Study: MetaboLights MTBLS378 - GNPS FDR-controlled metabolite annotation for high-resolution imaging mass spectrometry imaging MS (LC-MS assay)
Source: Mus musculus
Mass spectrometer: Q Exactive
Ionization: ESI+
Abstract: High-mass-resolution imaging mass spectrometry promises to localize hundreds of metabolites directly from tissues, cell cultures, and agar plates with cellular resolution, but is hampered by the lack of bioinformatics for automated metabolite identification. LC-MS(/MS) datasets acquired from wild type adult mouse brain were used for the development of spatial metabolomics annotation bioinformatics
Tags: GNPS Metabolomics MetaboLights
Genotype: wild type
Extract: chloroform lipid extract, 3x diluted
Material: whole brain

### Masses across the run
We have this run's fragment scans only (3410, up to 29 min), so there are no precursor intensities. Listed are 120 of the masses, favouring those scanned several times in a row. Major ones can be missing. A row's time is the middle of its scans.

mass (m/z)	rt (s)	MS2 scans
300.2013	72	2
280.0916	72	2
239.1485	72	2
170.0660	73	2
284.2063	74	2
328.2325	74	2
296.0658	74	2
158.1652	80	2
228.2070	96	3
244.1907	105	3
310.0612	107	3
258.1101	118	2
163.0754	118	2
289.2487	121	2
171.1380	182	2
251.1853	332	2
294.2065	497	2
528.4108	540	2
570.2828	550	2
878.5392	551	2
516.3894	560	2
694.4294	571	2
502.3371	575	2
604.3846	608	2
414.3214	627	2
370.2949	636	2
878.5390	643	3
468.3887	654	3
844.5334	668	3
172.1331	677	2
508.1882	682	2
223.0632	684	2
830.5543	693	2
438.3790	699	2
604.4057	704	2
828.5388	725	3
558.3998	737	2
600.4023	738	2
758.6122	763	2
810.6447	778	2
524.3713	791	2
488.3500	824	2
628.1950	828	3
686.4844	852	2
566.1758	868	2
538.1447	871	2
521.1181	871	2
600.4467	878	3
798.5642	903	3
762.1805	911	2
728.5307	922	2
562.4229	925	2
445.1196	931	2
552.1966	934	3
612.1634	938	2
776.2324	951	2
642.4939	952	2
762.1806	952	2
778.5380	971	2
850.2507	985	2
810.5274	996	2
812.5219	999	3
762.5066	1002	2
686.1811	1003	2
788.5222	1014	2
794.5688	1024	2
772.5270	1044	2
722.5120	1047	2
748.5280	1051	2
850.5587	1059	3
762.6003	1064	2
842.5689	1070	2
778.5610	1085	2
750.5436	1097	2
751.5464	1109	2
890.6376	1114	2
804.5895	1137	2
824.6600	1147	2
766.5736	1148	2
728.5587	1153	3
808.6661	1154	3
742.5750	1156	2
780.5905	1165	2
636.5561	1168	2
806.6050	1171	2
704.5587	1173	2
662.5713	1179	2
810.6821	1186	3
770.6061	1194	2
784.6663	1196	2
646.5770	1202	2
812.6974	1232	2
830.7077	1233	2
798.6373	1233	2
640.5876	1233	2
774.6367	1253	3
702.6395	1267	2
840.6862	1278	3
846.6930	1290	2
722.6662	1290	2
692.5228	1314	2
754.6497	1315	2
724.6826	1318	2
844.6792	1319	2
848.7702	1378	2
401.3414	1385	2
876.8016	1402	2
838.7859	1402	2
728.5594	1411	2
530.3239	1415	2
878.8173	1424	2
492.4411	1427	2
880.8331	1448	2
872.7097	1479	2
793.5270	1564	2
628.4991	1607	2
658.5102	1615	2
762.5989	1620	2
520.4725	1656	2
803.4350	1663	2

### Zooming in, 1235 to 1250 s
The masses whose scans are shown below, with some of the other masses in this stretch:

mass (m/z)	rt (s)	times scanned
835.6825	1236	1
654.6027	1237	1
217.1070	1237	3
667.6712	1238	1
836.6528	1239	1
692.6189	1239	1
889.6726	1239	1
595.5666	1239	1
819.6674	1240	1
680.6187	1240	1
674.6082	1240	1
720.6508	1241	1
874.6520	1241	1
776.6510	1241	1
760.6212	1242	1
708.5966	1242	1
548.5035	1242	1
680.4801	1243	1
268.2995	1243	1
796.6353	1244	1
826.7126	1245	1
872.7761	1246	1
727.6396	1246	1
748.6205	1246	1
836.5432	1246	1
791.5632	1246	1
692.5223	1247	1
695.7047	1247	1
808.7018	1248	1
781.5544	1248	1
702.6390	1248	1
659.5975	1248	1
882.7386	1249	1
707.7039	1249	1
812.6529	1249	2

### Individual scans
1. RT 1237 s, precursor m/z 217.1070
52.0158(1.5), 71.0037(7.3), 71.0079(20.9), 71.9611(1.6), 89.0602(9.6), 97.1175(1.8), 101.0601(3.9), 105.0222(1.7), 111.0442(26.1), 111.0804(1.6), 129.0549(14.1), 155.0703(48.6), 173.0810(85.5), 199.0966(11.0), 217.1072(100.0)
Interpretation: Tentatively Lactone G (AA-DEG), O=C1CCCCC(=O)OCCOCCO1 (C10H16O5, [M+H]+). This scan alone may not settle the call.
Peak formulas, by exact mass:
- 89.0602: C4H9O2+
- 101.0601: C5H9O2+
- 111.0442: C6H7O2+
- 129.0549: C6H9O3+ loss of C4H8O2
- 155.0703: C8H11O3+ loss of C2H6O2
- 173.0810: C8H13O4+ loss of C2H4O
- 199.0966: C10H15O4+ loss of H2O
- 217.1072: C10H17O5+ precursor
Possible structures for C10H16O5 [M+H]+ (probability):
- Lactone G (AA-DEG), O=C1CCCCC(=O)OCCOCCO1 58%
- something else 42%

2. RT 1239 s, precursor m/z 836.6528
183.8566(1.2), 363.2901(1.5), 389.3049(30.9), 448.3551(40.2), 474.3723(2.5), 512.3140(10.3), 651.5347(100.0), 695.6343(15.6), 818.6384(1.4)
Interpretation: Tentatively the lipid PE O-44:5 (C49H90NO7P, [M+H]+).
Peak formulas, by exact mass:
- 389.3049: C25H41O3+
- 512.3140: C27H47NO6P+
- 651.5347: C36H76O7P+
- 695.6343: C47H83O3+

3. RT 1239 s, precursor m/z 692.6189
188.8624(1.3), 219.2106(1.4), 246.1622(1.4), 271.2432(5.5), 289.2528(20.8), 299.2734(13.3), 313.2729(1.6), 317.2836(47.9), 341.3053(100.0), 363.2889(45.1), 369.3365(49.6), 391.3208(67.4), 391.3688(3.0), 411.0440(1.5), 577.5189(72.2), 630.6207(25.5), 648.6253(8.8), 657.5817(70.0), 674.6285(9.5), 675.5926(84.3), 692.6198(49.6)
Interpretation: Composition C43H82NO5+; not identified further.
Peak formulas, by exact mass:
- 271.2432: C20H31+
- 289.2528: C20H33O+
- 299.2734: C22H35+
- 317.2836: C22H37O+
- 341.3053: C21H41O3+
- 363.2889: C23H39O3+
- 369.3365: C23H45O3+
- 391.3208: C25H43O3+
- 577.5189: C37H69O4+
- 630.6207: C42H80NO2+ loss of CH2O3
- 648.6253: C42H82NO3+ loss of CO2
- 657.5817: C43H77O4+ loss of H2O + NH3
- 675.5926: C43H79O5+ loss of NH3
- 692.6198: C43H82NO5+ precursor

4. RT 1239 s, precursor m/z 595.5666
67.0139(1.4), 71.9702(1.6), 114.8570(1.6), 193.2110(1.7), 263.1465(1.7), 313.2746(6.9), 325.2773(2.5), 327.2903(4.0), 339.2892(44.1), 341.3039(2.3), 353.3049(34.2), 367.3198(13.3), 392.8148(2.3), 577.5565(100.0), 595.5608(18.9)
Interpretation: Best ion formula, uncertain: C38H75O4+.
Peak formulas, by exact mass:
- 313.2746: C19H37O3+
- 327.2903: C20H39O3+
- 339.2892: C21H39O3+
- 353.3049: C22H41O3+
- 367.3198: C23H43O3+
- 577.5565: C38H73O3+ loss of H2O
- 595.5608: C38H75O4+ precursor

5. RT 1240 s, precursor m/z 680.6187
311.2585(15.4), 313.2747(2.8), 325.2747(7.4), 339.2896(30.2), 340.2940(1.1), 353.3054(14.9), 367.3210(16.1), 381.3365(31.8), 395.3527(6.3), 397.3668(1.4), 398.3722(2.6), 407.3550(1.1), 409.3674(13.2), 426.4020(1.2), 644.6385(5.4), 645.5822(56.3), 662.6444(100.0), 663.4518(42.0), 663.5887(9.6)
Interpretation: diacylglycerol; DG 39:2; C42H78O5; [M+NH4]+.
Peak formulas, by exact mass:
- 311.2585: C19H35O3+
- 325.2747: C20H37O3+
- 339.2896: C21H39O3+
- 353.3054: C22H41O3+
- 367.3210: C23H43O3+
- 381.3365: C24H45O3+
- 395.3527: C25H47O3+
- 409.3674: C26H49O3+
- 645.5822: C42H77O4+ loss of H2O + NH3
- 663.5887: C42H79O5+ loss of NH3

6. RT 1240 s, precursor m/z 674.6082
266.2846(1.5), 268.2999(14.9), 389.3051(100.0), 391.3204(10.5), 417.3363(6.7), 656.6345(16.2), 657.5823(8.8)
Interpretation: Ion C43H80NO4+, likely [M+NH4]+ of C43H76O4; structure open.
Peak formulas, by exact mass:
- 268.2999: C18H38N+
- 389.3051: C25H41O3+
- 391.3204: C25H43O3+
- 417.3363: C27H45O3+
- 657.5823: C43H77O4+ loss of NH3

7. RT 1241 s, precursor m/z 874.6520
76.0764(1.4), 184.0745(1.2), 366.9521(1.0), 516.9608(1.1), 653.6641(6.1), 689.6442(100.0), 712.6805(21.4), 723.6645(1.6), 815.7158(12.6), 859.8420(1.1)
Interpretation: PS 42:1, C48H92NO10P, [M+H]+; phosphatidylserine by its class-specific fragments.
Peak formulas, by exact mass:
- 653.6641: C46H85O+
- 689.6442: C45H85O4+

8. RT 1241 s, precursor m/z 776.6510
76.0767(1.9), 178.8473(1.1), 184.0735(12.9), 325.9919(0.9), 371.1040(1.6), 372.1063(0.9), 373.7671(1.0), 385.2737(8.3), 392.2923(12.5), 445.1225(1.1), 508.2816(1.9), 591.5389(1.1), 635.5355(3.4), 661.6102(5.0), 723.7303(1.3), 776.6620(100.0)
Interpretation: Level 3: PC O-36:0 | C44H90NO7P | [M+H]+.
Peak formulas, by exact mass:
- 76.0767: C3H10NO+
- 184.0735: C5H15NO4P+
- 635.5355: C36H76O6P+
- 776.6620: C44H91NO7P+ precursor

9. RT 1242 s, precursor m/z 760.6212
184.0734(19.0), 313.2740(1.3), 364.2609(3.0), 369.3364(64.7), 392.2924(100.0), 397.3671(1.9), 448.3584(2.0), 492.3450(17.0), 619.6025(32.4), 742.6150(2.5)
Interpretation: Composition C43H87NO7P+; not identified further.
Peak formulas, by exact mass:
- 184.0734: C5H15NO4P+
- 369.3364: C23H45O3+
- 492.3450: C25H51NO6P+
- 619.6025: C41H79O3+

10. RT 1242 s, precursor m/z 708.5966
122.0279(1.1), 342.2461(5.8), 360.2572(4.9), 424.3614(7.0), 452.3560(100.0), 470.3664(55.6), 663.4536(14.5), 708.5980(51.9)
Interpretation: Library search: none. Formula candidates: C46H78NO4+ 0.16.

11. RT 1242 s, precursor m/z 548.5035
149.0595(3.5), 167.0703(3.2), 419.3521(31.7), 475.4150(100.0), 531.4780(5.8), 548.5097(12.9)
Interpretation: Composition C35H66NO3+; not identified further.
Peak formulas, by exact mass:
- 419.3521: C27H47O3+
- 475.4150: C31H55O3+ loss of C4H11N
- 531.4780: C35H63O3+ loss of NH3
- 548.5097: C35H66NO3+ precursor

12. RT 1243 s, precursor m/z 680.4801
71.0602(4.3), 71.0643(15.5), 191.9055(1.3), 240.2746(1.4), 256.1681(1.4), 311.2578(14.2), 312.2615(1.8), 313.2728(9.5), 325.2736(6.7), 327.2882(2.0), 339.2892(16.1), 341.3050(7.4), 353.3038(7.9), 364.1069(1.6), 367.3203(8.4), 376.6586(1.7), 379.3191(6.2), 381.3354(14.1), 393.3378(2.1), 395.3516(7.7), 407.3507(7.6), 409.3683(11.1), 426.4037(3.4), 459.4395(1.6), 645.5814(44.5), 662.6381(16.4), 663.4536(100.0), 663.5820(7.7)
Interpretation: Best ion formula, uncertain: C42H67NO4P+. This scan alone may not settle the call.

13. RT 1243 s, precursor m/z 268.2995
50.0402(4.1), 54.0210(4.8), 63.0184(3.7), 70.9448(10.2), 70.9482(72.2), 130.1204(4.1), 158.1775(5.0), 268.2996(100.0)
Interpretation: Best ion formula, uncertain: C18H38N+. Possibly formed in the source.

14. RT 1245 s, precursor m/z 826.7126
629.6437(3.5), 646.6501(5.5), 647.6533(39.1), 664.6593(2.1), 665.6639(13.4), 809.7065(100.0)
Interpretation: Ion C49H96NO8+, likely [M+H]+ of C49H95NO8; structure open. Likely class: Sphingolipids. This scan alone may not settle the call.
Peak formulas, by exact mass:
- 646.6501: C43H84NO2+
- 647.6533: C47H83+
- 665.6639: C47H85O+

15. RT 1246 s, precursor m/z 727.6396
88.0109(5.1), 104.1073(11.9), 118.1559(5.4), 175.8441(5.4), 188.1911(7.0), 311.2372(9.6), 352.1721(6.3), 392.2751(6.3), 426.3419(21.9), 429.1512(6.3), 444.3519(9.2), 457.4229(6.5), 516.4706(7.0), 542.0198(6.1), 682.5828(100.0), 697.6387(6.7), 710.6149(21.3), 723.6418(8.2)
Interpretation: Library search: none. Formula: undetermined. Precursor loses NH3 to 710.6149, C2H7N to 682.5828. Small ions: 104.1073 C5H14NO+.

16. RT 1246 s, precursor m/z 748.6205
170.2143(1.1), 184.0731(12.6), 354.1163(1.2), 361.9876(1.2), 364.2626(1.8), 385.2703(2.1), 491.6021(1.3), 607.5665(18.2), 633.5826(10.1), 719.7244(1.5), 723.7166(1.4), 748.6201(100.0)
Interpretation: Lipid: PC O-34:0 (C42H86NO7P, [M+H]+).
Peak formulas, by exact mass:
- 184.0731: C5H15NO4P+
- 385.2703: C18H42O6P+
- 607.5665: C39H75O4+
- 633.5826: C41H77O4+
- 748.6201: C42H87NO7P+ precursor

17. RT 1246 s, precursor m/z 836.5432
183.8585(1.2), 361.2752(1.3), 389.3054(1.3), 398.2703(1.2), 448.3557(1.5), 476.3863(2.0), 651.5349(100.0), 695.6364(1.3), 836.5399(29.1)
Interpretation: phosphatidylserine; PS 40:6; C46H78NO10P; [M+H]+.

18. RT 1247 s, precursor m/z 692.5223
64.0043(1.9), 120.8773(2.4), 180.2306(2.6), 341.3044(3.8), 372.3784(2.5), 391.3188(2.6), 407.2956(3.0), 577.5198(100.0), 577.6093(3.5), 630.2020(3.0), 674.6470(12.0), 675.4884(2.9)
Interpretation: Best ion formula, uncertain: C37H75NO8P+.

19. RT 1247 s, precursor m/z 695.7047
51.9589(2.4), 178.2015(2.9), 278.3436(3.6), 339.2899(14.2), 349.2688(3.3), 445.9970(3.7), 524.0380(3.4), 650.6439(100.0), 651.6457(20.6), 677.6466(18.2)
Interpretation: Ion C44H91N2O3+, likely [M+NH4]+ of C44H87NO3; structure open. This scan alone may not settle the call.
Peak formulas, by exact mass:
- 339.2899: C21H39O3+
- 650.6439: C42H84NO3+ loss of C2H7N

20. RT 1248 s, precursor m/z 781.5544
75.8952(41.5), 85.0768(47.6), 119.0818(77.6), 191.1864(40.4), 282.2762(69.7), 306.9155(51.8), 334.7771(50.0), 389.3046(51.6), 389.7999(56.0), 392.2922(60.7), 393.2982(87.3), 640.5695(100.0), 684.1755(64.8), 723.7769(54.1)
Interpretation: Best ion formula, uncertain: C43H83KO7P+. This ion alone may not settle the call.

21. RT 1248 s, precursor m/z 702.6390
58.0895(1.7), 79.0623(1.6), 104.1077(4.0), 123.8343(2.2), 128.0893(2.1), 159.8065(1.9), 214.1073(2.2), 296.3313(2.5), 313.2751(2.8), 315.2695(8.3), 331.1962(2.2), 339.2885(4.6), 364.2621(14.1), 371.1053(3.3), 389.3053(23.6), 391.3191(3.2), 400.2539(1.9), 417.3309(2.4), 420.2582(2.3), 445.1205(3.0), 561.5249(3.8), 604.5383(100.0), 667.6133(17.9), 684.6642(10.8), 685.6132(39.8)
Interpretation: Best ion formula, uncertain: C45H84NO4+.
Peak formulas, by exact mass:
- 315.2695: C22H35O+
- 339.2885: C21H39O3+
- 389.3053: C25H41O3+
- 685.6132: C45H81O4+ loss of NH3

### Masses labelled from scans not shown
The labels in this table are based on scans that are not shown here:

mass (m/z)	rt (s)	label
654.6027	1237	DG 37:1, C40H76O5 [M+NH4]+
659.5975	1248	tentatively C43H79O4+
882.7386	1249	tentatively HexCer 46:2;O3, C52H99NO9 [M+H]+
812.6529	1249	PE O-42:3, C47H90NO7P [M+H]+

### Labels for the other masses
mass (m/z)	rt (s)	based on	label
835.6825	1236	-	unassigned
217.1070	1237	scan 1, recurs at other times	tentatively Lactone G (AA-DEG), C10H16O5 [M+H]+, usually a lab contaminant (perhaps background, or a peak's tail)
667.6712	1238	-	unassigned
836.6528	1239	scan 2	tentatively PE O-44:5, C49H90NO7P [M+H]+
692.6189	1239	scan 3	C43H82NO5+
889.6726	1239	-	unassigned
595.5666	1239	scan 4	tentatively C38H75O4+
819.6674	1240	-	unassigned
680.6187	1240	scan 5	DG 39:2, C42H78O5 [M+NH4]+
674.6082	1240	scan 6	probably C43H76O4 [M+NH4]+
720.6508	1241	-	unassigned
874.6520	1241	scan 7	PS 42:1, C48H92NO10P [M+H]+
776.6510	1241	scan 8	PC O-36:0, C44H90NO7P [M+H]+
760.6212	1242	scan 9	C43H87NO7P+
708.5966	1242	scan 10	unassigned
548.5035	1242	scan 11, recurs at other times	C35H66NO3+ (perhaps background, or a peak's tail)
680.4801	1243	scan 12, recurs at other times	tentatively C42H67NO4P+ (perhaps background, or a peak's tail)
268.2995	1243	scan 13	tentatively C18H38N+
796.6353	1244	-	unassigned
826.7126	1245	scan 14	probably C49H95NO8 [M+H]+
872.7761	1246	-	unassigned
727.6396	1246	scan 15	unassigned
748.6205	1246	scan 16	PC O-34:0, C42H86NO7P [M+H]+
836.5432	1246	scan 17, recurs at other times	PS 40:6, C46H78NO10P [M+H]+ (perhaps background, or a peak's tail)
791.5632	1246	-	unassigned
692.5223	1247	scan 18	tentatively C37H75NO8P+
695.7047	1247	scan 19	probably C44H87NO3 [M+NH4]+
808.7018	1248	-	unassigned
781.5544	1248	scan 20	tentatively C43H83KO7P+
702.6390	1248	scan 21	tentatively C45H84NO4+
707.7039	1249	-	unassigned